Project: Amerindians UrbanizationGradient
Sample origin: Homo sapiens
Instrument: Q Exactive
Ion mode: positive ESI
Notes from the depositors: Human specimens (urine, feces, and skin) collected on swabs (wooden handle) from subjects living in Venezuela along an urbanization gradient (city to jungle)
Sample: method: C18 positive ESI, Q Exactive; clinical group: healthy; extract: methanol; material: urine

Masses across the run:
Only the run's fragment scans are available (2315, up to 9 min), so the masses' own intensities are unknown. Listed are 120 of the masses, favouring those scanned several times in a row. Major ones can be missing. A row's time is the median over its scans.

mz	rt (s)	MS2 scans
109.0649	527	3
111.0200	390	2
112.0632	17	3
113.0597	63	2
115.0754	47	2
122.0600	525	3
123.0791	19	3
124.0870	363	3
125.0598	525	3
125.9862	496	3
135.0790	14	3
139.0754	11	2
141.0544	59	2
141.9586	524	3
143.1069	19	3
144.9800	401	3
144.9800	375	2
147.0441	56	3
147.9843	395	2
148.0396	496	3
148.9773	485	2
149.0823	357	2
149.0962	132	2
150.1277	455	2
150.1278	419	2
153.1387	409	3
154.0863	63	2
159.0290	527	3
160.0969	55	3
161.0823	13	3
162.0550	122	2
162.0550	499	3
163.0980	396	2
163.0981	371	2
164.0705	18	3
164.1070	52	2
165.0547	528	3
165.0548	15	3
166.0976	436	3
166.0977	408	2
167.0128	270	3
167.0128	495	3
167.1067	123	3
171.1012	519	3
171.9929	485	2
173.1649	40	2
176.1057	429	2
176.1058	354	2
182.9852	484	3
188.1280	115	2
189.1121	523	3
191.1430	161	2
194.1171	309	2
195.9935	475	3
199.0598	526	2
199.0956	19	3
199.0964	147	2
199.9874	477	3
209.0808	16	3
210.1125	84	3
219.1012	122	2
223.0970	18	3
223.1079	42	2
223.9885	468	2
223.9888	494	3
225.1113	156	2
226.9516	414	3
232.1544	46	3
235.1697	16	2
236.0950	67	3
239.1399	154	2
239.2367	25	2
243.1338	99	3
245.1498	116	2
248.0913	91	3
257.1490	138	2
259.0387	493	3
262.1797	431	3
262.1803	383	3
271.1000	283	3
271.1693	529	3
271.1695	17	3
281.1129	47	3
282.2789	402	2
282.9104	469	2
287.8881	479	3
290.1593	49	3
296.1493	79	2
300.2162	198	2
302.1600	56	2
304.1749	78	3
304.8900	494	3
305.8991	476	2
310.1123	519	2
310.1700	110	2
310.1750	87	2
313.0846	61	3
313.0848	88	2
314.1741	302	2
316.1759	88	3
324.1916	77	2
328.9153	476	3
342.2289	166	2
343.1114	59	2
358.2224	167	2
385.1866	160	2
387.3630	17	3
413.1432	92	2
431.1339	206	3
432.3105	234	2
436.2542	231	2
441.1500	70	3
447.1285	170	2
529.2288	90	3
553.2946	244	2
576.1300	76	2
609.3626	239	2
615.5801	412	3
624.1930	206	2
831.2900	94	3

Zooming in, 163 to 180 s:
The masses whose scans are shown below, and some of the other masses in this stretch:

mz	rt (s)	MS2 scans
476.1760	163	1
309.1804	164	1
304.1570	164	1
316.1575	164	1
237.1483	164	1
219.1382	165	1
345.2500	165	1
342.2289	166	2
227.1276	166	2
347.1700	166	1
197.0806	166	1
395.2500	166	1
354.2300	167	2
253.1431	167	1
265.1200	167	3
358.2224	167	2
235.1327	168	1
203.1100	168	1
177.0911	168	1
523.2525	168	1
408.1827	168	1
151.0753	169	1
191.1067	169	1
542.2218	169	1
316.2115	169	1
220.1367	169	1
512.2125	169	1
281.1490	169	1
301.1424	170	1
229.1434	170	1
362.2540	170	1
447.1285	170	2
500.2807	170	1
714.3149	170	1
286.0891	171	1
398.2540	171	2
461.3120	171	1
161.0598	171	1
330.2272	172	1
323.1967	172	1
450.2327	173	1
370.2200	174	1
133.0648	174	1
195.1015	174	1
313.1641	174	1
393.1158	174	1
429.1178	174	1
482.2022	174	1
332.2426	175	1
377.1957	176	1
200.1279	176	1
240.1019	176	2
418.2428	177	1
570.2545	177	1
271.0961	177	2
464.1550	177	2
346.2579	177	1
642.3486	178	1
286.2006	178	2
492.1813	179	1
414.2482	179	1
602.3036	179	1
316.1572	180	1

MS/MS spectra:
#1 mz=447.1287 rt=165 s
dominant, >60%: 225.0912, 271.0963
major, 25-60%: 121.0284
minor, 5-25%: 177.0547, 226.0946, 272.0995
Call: Ion C22H23O10+, likely [M+H]+ of C22H22O10; structure open. Likely class: Benzene and substituted derivatives.
Assigned peaks: 271.0963 = C16H15O4+; 225.0912 = C15H13O2+; 177.0547 = C10H9O3+; 121.0284 = C7H5O2+

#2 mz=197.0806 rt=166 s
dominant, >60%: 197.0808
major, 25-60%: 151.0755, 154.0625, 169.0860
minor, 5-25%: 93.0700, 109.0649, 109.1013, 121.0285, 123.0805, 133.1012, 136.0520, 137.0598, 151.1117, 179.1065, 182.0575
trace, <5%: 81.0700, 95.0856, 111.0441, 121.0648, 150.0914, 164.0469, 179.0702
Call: Composition C10H13O4+; not identified further.
Assigned peaks: 197.0808 = precursor; 182.0575 = C9H10O4+•; 179.0702 = C10H11O3+ (H2O lost); 169.0860 = C9H13O3+ (CO lost); 154.0625 = C8H10O3+•; 151.0755 = C9H11O2+ (CH2O2 lost); 137.0598 = C8H9O2+ (C2H4O2 lost); 136.0520 = C8H8O2+•; 123.0805 = C8H11O+ (C2H2O3 lost); 121.0648 = C8H9O+ (C2H4O3 lost); 121.0285 = C7H5O2+ (C3H8O2 lost); 111.0441 = C6H7O2+ (C4H6O2 lost); 109.1013 = C8H13+ (C2O4 lost); 109.0649 = C7H9O+ (C3H4O3 lost); 95.0856 = C7H11+; 93.0700 = C7H9+; 81.0700 = C6H9+

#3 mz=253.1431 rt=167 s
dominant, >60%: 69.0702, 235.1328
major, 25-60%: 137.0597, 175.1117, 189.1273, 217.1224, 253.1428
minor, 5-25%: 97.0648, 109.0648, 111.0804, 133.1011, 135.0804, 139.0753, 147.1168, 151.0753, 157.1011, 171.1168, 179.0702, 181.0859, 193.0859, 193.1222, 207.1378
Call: Composition C14H21O4+; not identified further.
Assigned peaks: 253.1428 = precursor; 235.1328 = C14H19O3+ (H2O lost); 217.1224 = C14H17O2+ (2 H2O lost); 207.1378 = C13H19O2+ (CH2O2 lost); 193.1222 = C12H17O2+ (C2H4O2 lost); 193.0859 = C11H13O3+ (C3H8O lost); 189.1273 = C13H17O+ (CH2O2 + H2O lost); 181.0859 = C10H13O3+ (C4H8O lost); 179.0702 = C10H11O3+ (C4H10O lost); 175.1117 = C12H15O+ (C2H6O3 lost); 171.1168 = C13H15+; 157.1011 = C12H13+; 151.0753 = C9H11O2+; 147.1168 = C11H15+; 139.0753 = C8H11O2+; 137.0597 = C8H9O2+; 135.0804 = C9H11O+; 133.1011 = C10H13+; 111.0804 = C7H11O+; 109.0648 = C7H9O+; 97.0648 = C6H9O+; 69.0702 = C5H9+

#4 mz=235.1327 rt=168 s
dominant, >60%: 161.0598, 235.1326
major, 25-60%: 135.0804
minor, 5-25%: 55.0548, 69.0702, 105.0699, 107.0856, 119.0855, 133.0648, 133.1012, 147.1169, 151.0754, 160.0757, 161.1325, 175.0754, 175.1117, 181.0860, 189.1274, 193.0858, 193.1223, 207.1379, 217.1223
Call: Composition C14H19O3+; not identified further.
Assigned peaks: 235.1326 = precursor; 217.1223 = C14H17O2+ (H2O lost); 207.1379 = C13H19O2+ (CO lost); 193.1223 = C12H17O2+ (C2H2O lost); 193.0858 = C11H13O3+ (C3H6 lost); 189.1274 = C13H17O+ (CH2O2 lost); 181.0860 = C10H13O3+ (C4H6 lost); 175.1117 = C12H15O+ (C2H4O2 lost); 175.0754 = C11H11O2+ (C3H8O lost); 161.1325 = C12H17+ (C2H2O3 lost); 161.0598 = C10H9O2+ (C4H10O lost); 151.0754 = C9H11O2+ (C5H8O lost); 147.1169 = C11H15+ (C3H4O3 lost); 135.0804 = C9H11O+; 133.1012 = C10H13+; 133.0648 = C9H9O+; 119.0855 = C9H11+; 107.0856 = C8H11+; 105.0699 = C8H9+; 69.0702 = C5H9+; 55.0548 = C4H7+

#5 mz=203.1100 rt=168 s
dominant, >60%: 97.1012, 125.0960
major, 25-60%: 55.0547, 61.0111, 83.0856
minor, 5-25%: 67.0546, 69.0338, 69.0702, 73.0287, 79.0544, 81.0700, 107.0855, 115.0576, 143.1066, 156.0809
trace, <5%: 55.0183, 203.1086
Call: Composition C10H19O2S+; not identified further.
Assigned peaks: 203.1086 = precursor; 143.1066 = C8H15O2+ (C2H4S lost); 125.0960 = C8H13O+ (C2H6OS lost); 115.0576 = C6H11S+ (C4H8O2 lost); 107.0855 = C8H11+; 97.1012 = C7H13+; 83.0856 = C6H11+; 81.0700 = C6H9+; 79.0544 = C6H7+; 73.0287 = C3H5O2+; 69.0702 = C5H9+; 69.0338 = C4H5O+; 67.0546 = C5H7+; 61.0111 = C2H5S+; 55.0547 = C4H7+; 55.0183 = C3H3O+

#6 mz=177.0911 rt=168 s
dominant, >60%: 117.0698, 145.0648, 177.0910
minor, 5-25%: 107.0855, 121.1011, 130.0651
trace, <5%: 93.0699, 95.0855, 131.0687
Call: Composition C11H13O2+; not identified further.
Assigned peaks: 177.0910 = precursor; 145.0648 = C10H9O+ (CH4O lost); 121.1011 = C9H13+ (C2O2 lost); 117.0698 = C9H9+ (C2H4O2 lost); 107.0855 = C8H11+ (C3H2O2 lost); 95.0855 = C7H11+ (C4H2O2 lost); 93.0699 = C7H9+ (C4H4O2 lost)

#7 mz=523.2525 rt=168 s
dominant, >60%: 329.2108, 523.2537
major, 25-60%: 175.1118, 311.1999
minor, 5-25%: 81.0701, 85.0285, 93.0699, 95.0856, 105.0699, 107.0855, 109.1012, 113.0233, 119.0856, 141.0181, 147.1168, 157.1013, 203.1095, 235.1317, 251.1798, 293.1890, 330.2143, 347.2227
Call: Ion C27H39O10+, likely [M+H]+ of C27H38O10; structure open. Likely class: Steroids and steroid derivatives.
Assigned peaks: 523.2537 = precursor; 347.2227 = C21H31O4+; 329.2108 = C21H29O3+; 311.1999 = C21H27O2+; 293.1890 = C21H25O+; 251.1798 = C19H23+; 175.1118 = C12H15O+; 157.1013 = C12H13+; 147.1168 = C11H15+; 141.0181 = C6H5O4+; 119.0856 = C9H11+; 113.0233 = C5H5O3+; 109.1012 = C8H13+; 107.0855 = C8H11+; 105.0699 = C8H9+; 95.0856 = C7H11+; 93.0699 = C7H9+; 85.0285 = C4H5O2+; 81.0701 = C6H9+

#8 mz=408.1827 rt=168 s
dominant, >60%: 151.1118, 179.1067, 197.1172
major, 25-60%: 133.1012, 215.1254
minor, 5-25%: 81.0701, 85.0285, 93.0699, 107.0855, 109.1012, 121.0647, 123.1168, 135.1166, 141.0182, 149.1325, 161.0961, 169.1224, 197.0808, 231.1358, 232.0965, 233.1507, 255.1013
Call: Fragments with one fitting formula: 169.1224 C10H17O2+, 151.1118 C10H15O+, 149.1325 C11H17+, 135.1166 C10H15+, 133.1012 C10H13+, 123.1168 C9H15+, 121.0647 C8H9O+, 109.1012 C8H13+, 107.0855 C8H11+, 93.0699 C7H9+, 85.0285 C4H5O2+, 81.0701 C6H9+. No formula scored well. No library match.

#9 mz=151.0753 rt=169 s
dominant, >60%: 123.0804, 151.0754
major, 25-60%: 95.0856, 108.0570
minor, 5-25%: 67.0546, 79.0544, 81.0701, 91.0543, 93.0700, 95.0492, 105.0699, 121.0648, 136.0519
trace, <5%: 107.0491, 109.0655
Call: Composition C9H11O2+; not identified further. Possibly formed in the source.
Assigned peaks: 151.0754 = precursor; 136.0519 = C8H8O2+•; 123.0804 = C8H11O+ (CO lost); 121.0648 = C8H9O+ (CH2O lost); 109.0655 = C7H9O+ (C2H2O lost); 108.0570 = C7H8O+•; 107.0491 = C7H7O+ (C2H4O lost); 105.0699 = C8H9+ (CH2O2 lost); 95.0856 = C7H11+ (C2O2 lost); 95.0492 = C6H7O+ (C3H4O lost); 93.0700 = C7H9+ (C2H2O2 lost); 91.0543 = C7H7+ (C2H4O2 lost); 81.0701 = C6H9+ (C3H2O2 lost); 79.0544 = C6H7+ (C3H4O2 lost); 67.0546 = C5H7+ (C4H4O2 lost)

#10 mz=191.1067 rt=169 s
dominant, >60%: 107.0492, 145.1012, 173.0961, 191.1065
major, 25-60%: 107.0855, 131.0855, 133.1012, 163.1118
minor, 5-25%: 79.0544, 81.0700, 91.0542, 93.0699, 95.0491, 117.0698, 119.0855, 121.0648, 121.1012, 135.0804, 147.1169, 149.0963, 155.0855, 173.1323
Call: Composition C12H15O2+; not identified further.
Assigned peaks: 191.1065 = precursor; 173.0961 = C12H13O+ (H2O lost); 163.1118 = C11H15O+ (CO lost); 155.0855 = C12H11+ (2 H2O lost); 149.0963 = C10H13O+ (C2H2O lost); 147.1169 = C11H15+ (CO2 lost); 145.1012 = C11H13+ (CH2O2 lost); 135.0804 = C9H11O+ (C3H4O lost); 133.1012 = C10H13+ (C2H2O2 lost); 131.0855 = C10H11+ (C2H4O2 lost); 121.1012 = C9H13+ (C3H2O2 lost); 121.0648 = C8H9O+ (C4H6O lost); 119.0855 = C9H11+ (C3H4O2 lost); 117.0698 = C9H9+ (C3H6O2 lost); 107.0855 = C8H11+ (C4H4O2 lost); 107.0492 = C7H7O+ (C5H8O lost); 95.0491 = C6H7O+ (C6H8O lost); 93.0699 = C7H9+ (C5H6O2 lost); 91.0542 = C7H7+; 81.0700 = C6H9+; 79.0544 = C6H7+

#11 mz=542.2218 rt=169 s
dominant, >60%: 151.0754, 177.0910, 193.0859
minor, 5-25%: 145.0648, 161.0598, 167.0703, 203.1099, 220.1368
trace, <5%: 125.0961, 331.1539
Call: Ion C25H36NO12+, likely [M+NH4]+ of C25H32O12; structure open.
Assigned peaks: 331.1539 = C19H23O5+; 193.0859 = C11H13O3+; 177.0910 = C11H13O2+; 167.0703 = C9H11O3+; 161.0598 = C10H9O2+; 151.0754 = C9H11O2+; 145.0648 = C10H9O+; 125.0961 = C8H13O+

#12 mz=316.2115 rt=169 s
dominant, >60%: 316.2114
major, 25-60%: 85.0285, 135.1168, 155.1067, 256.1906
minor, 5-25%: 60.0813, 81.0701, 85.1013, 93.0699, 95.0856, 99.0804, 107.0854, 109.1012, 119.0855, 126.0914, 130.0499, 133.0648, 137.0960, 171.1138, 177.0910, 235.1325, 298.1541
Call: Lipid: CAR 9:1;O (C16H29NO5, [M+H]+). Only the carbons, unsaturation and extra oxygens of the chain are known.
Assigned peaks: 316.2114 = precursor; 256.1906 = C14H26NO3+ (C2H4O2 lost); 235.1325 = C14H19O3+; 155.1067 = C9H15O2+; 137.0960 = C9H13O+; 135.1168 = C10H15+; 133.0648 = C9H9O+; 130.0499 = C5H8NO3+; 126.0914 = C7H12NO+; 119.0855 = C9H11+; 109.1012 = C8H13+; 107.0854 = C8H11+; 99.0804 = C6H11O+; 95.0856 = C7H11+; 93.0699 = C7H9+; 85.1013 = C6H13+; 85.0285 = C4H5O2+; 81.0701 = C6H9+; 60.0813 = C3H10N+

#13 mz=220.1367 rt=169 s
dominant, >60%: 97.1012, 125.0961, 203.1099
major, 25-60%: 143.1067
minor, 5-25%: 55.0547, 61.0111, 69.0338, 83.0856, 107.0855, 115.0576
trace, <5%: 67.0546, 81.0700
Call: Composition C10H22NO2S+; not identified further. Likely class: Lactones.
Assigned peaks: 203.1099 = C10H19O2S+ (NH3 lost); 143.1067 = C8H15O2+ (C2H7NS lost); 125.0961 = C8H13O+; 115.0576 = C6H11S+; 107.0855 = C8H11+; 97.1012 = C7H13+; 83.0856 = C6H11+; 81.0700 = C6H9+; 69.0338 = C4H5O+; 67.0546 = C5H7+; 61.0111 = C2H5S+; 55.0547 = C4H7+

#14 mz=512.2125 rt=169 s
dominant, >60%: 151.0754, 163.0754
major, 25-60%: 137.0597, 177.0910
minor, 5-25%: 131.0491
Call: Ion C24H34NO11+, likely [M+NH4]+ of C24H30O11; structure open.
Assigned peaks: 177.0910 = C11H13O2+; 163.0754 = C10H11O2+; 151.0754 = C9H11O2+; 137.0597 = C8H9O2+; 131.0491 = C9H7O+

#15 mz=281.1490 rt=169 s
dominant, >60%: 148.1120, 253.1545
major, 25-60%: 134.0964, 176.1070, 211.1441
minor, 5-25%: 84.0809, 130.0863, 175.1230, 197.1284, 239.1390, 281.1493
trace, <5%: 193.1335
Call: Ion C14H21N2O4+, likely [M+H]+ of C14H20N2O4; structure open.
Possible structures for C14H20N2O4 [M+H]+ (probability): CC(=O)NC(CCCCn1c(C)ccc1C=O)C(=O)O (in silico) 0.17; not listed 0.83
Assigned peaks: 281.1493 = precursor; 253.1545 = C13H21N2O3+ (CO lost); 239.1390 = C12H19N2O3+ (C2H2O lost); 211.1441 = C11H19N2O2+ (C3H2O2 lost); 197.1284 = C10H17N2O2+ (C4H4O2 lost); 193.1335 = C11H17N2O+ (C3H4O3 lost); 176.1070 = C11H14NO+; 175.1230 = C11H15N2+; 148.1120 = C10H14N+; 134.0964 = C9H12N+; 130.0863 = C6H12NO2+; 84.0809 = C5H10N+

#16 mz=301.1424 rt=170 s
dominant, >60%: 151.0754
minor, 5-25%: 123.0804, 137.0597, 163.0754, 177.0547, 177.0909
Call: Composition C18H21O4+; not identified further.
Assigned peaks: 177.0909 = C11H13O2+; 177.0547 = C10H9O3+; 163.0754 = C10H11O2+; 151.0754 = C9H11O2+; 137.0597 = C8H9O2+; 123.0804 = C8H11O+

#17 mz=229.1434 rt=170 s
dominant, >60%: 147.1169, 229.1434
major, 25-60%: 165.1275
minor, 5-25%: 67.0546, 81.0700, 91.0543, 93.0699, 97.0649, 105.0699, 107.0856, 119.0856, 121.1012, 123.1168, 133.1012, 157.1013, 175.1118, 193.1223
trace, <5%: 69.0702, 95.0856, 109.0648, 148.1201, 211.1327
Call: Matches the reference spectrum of FA 12:2;O2: C12H20O4, ion [M+H]+. (fatty acid).
Assigned peaks: 229.1434 = precursor; 193.1223 = C12H17O2+ (2 H2O lost); 175.1118 = C12H15O+ (3 H2O lost); 165.1275 = C11H17O+ (CH2O2 + H2O lost); 157.1013 = C12H13+; 147.1169 = C11H15+; 133.1012 = C10H13+; 123.1168 = C9H15+; 121.1012 = C9H13+; 119.0856 = C9H11+; 109.0648 = C7H9O+; 107.0856 = C8H11+; 105.0699 = C8H9+; 97.0649 = C6H9O+; 95.0856 = C7H11+; 93.0699 = C7H9+; 91.0543 = C7H7+; 81.0700 = C6H9+; 69.0702 = C5H9+; 67.0546 = C5H7+

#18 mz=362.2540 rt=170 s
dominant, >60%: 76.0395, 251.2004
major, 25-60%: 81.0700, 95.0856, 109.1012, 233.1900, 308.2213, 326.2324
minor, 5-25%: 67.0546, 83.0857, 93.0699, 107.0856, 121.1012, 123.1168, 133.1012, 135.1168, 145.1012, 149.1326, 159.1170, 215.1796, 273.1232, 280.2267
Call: Ion C18H36NO6+, likely [M+H]+ of C18H35NO6; structure open. Likely class: Carboxylic acids and derivatives.
Possible structures for C18H35NO6 [M+H]+ (probability): O=C(O)CNC(=O)CCCCCCCC(O)C(O)CCCCCCO (in silico) 0.16; not listed 0.84
Assigned peaks: 326.2324 = C18H32NO4+ (2 H2O lost); 308.2213 = C18H30NO3+ (3 H2O lost); 280.2267 = C17H30NO2+; 251.2004 = C16H27O2+; 233.1900 = C16H25O+; 215.1796 = C16H23+; 159.1170 = C12H15+; 149.1326 = C11H17+; 145.1012 = C11H13+; 135.1168 = C10H15+; 133.1012 = C10H13+; 123.1168 = C9H15+; 121.1012 = C9H13+; 109.1012 = C8H13+; 107.0856 = C8H11+; 95.0856 = C7H11+; 93.0699 = C7H9+; 83.0857 = C6H11+; 81.0700 = C6H9+; 76.0395 = C2H6NO2+; 67.0546 = C5H7+

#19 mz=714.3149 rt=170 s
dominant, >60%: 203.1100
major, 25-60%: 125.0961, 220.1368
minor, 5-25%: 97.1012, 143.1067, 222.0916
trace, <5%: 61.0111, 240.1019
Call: Fragments with one fitting formula: 143.1067 C8H15O2+, 125.0961 C8H13O+, 97.1012 C7H13+. No formula scored well. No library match.

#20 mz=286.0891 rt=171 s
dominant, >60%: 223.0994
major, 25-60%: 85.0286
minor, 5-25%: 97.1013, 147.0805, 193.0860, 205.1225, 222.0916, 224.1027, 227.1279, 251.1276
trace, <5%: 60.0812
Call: Tentative formulas, best first: C16H16NO2S+, score 0.75. If right, neutral C16H15NO2S, [M+H]+. If C16H16NO2S+: fragment formulas: 222.0916 C15H12NO+, 147.0805 C10H11O+, 85.0286 C4H5O2+. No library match.

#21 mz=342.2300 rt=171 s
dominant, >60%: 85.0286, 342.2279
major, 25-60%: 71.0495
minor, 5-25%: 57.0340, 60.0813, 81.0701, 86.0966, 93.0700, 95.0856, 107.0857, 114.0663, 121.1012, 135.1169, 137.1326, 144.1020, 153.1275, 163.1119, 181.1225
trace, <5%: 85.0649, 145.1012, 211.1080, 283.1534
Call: Fragments with one fitting formula: 163.1119 C11H15O+, 153.1275 C10H17O+, 137.1326 C10H17+, 135.1169 C10H15+, 121.1012 C9H13+, 114.0663 C4H8N3O+, 107.0857 C8H11+, 95.0856 C7H11+, 93.0700 C7H9+, 86.0966 C5H12N+, 85.0649 C5H9O+, 85.0286 C4H5O2+, 81.0701 C6H9+, 71.0495 C4H7O+, 60.0813 C3H10N+, 57.0340 C3H5O+. Tentative formulas, best first: C17H33N3O2P+, score 0.09. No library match.

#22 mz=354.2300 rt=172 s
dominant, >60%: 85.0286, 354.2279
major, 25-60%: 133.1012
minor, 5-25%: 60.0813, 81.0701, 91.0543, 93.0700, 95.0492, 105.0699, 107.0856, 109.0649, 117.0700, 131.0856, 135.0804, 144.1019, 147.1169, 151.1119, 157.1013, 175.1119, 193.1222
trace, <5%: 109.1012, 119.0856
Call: Fragments with one fitting formula: 151.1119 C10H15O+, 147.1169 C11H15+, 144.1019 C7H14NO2+, 135.0804 C9H11O+, 133.1012 C10H13+, 131.0856 C10H11+, 119.0856 C9H11+, 117.0700 C9H9+, 109.1012 C8H13+, 109.0649 C7H9O+, 107.0856 C8H11+, 105.0699 C8H9+, 95.0492 C6H7O+, 93.0700 C7H9+, 91.0543 C7H7+, 85.0286 C4H5O2+, 81.0701 C6H9+, 60.0813 C3H10N+. Tentative formulas, best first: C16H36NO5S+, score 0.12. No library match.

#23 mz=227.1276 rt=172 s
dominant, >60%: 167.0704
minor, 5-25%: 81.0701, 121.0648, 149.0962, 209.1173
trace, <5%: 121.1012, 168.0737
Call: Composition C12H19O4+; not identified further. Possibly formed in the source.
Assigned peaks: 209.1173 = C12H17O3+ (H2O lost); 167.0704 = C9H11O3+ (C3H8O lost); 149.0962 = C10H13O+ (C2H6O3 lost); 121.1012 = C9H13+; 121.0648 = C8H9O+; 81.0701 = C6H9+

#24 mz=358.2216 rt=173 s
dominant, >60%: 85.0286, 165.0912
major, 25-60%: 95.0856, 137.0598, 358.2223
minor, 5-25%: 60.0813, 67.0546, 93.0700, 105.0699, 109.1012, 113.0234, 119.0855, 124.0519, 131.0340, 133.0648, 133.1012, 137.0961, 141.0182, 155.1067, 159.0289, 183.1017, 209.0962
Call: acylcarnitine; CAR 11:2;O2; C18H31NO6; [M+H]+.
Assigned peaks: 358.2223 = precursor; 183.1017 = C10H15O3+; 165.0912 = C10H13O2+; 159.0289 = C6H7O5+; 155.1067 = C9H15O2+; 141.0182 = C6H5O4+; 137.0961 = C9H13O+; 137.0598 = C8H9O2+; 133.1012 = C10H13+; 133.0648 = C9H9O+; 131.0340 = C5H7O4+; 119.0855 = C9H11+; 113.0234 = C5H5O3+; 109.1012 = C8H13+; 105.0699 = C8H9+; 95.0856 = C7H11+; 93.0700 = C7H9+; 85.0286 = C4H5O2+; 67.0546 = C5H7+; 60.0813 = C3H10N+

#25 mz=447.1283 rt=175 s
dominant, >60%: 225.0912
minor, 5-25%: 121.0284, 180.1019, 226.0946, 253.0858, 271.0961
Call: Ion C22H23O10+, likely [M+H]+ of C22H22O10; structure open.
Assigned peaks: 271.0961 = C16H15O4+; 253.0858 = C16H13O3+; 225.0912 = C15H13O2+; 121.0284 = C7H5O2+

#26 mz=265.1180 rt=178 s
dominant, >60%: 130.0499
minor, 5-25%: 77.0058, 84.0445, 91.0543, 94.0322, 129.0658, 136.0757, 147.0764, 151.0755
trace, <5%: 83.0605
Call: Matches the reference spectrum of Phenylacetylglutamine. Formula C13H16N2O4, ion [M+H]+, structure NC(=O)CCC(NC(=O)Cc1ccccc1)C(=O)O. Class: Organic acids and derivatives / Carboxylic acids and derivatives.
Assigned peaks: 147.0764 = C5H11N2O3+; 136.0757 = C8H10NO+; 130.0499 = C5H8NO3+; 129.0658 = C5H9N2O2+; 91.0543 = C7H7+ benzyl/tropylium; 84.0445 = C4H6NO+; 83.0605 = C4H7N2+

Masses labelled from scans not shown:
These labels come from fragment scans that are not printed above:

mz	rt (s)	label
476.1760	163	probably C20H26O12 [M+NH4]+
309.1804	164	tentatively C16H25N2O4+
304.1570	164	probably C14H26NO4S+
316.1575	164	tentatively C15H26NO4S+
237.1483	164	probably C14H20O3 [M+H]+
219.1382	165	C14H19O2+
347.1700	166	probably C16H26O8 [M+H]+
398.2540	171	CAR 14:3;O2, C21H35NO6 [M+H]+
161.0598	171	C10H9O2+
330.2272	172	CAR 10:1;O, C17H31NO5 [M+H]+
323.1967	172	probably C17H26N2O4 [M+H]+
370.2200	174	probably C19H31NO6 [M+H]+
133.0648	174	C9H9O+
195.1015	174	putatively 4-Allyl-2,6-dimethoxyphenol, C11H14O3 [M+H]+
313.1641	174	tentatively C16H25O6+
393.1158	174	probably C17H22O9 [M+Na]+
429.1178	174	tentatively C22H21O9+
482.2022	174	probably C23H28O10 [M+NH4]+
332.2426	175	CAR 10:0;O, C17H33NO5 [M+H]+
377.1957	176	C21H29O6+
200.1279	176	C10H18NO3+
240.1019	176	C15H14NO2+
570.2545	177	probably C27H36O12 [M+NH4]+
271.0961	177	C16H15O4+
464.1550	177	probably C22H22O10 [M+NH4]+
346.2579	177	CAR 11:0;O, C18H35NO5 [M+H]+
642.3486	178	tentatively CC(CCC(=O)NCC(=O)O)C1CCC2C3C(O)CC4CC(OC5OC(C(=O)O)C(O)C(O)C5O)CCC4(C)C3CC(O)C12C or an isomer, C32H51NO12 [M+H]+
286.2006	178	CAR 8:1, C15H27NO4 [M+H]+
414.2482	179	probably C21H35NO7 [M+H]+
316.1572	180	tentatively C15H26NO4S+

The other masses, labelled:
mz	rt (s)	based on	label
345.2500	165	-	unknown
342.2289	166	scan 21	unknown
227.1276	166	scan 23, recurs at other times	C12H19O4+ (perhaps background, or a peak's tail)
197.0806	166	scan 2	C10H13O4+
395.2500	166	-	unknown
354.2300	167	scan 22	unknown
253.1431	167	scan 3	C14H21O4+
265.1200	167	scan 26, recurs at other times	putatively Phenylacetylglutamine, C13H16N2O4 [M+H]+ (perhaps background, or a peak's tail)
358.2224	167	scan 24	CAR 11:2;O2, C18H31NO6 [M+H]+
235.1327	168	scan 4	C14H19O3+
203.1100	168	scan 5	C10H19O2S+
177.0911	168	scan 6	C11H13O2+
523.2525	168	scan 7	probably C27H38O10 [M+H]+
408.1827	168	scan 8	unknown
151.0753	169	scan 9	C9H11O2+
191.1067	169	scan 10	C12H15O2+
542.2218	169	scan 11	probably C25H32O12 [M+NH4]+
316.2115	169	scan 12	CAR 9:1;O, C16H29NO5 [M+H]+
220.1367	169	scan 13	C10H22NO2S+
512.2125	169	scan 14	probably C24H30O11 [M+NH4]+
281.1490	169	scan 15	probably C14H20N2O4 [M+H]+
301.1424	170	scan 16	C18H21O4+
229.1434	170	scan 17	putatively FA 12:2;O2, C12H20O4 [M+H]+
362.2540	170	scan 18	probably C18H35NO6 [M+H]+
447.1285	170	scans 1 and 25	probably C22H22O10 [M+H]+
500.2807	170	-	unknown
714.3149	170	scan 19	unknown
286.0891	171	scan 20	unknown
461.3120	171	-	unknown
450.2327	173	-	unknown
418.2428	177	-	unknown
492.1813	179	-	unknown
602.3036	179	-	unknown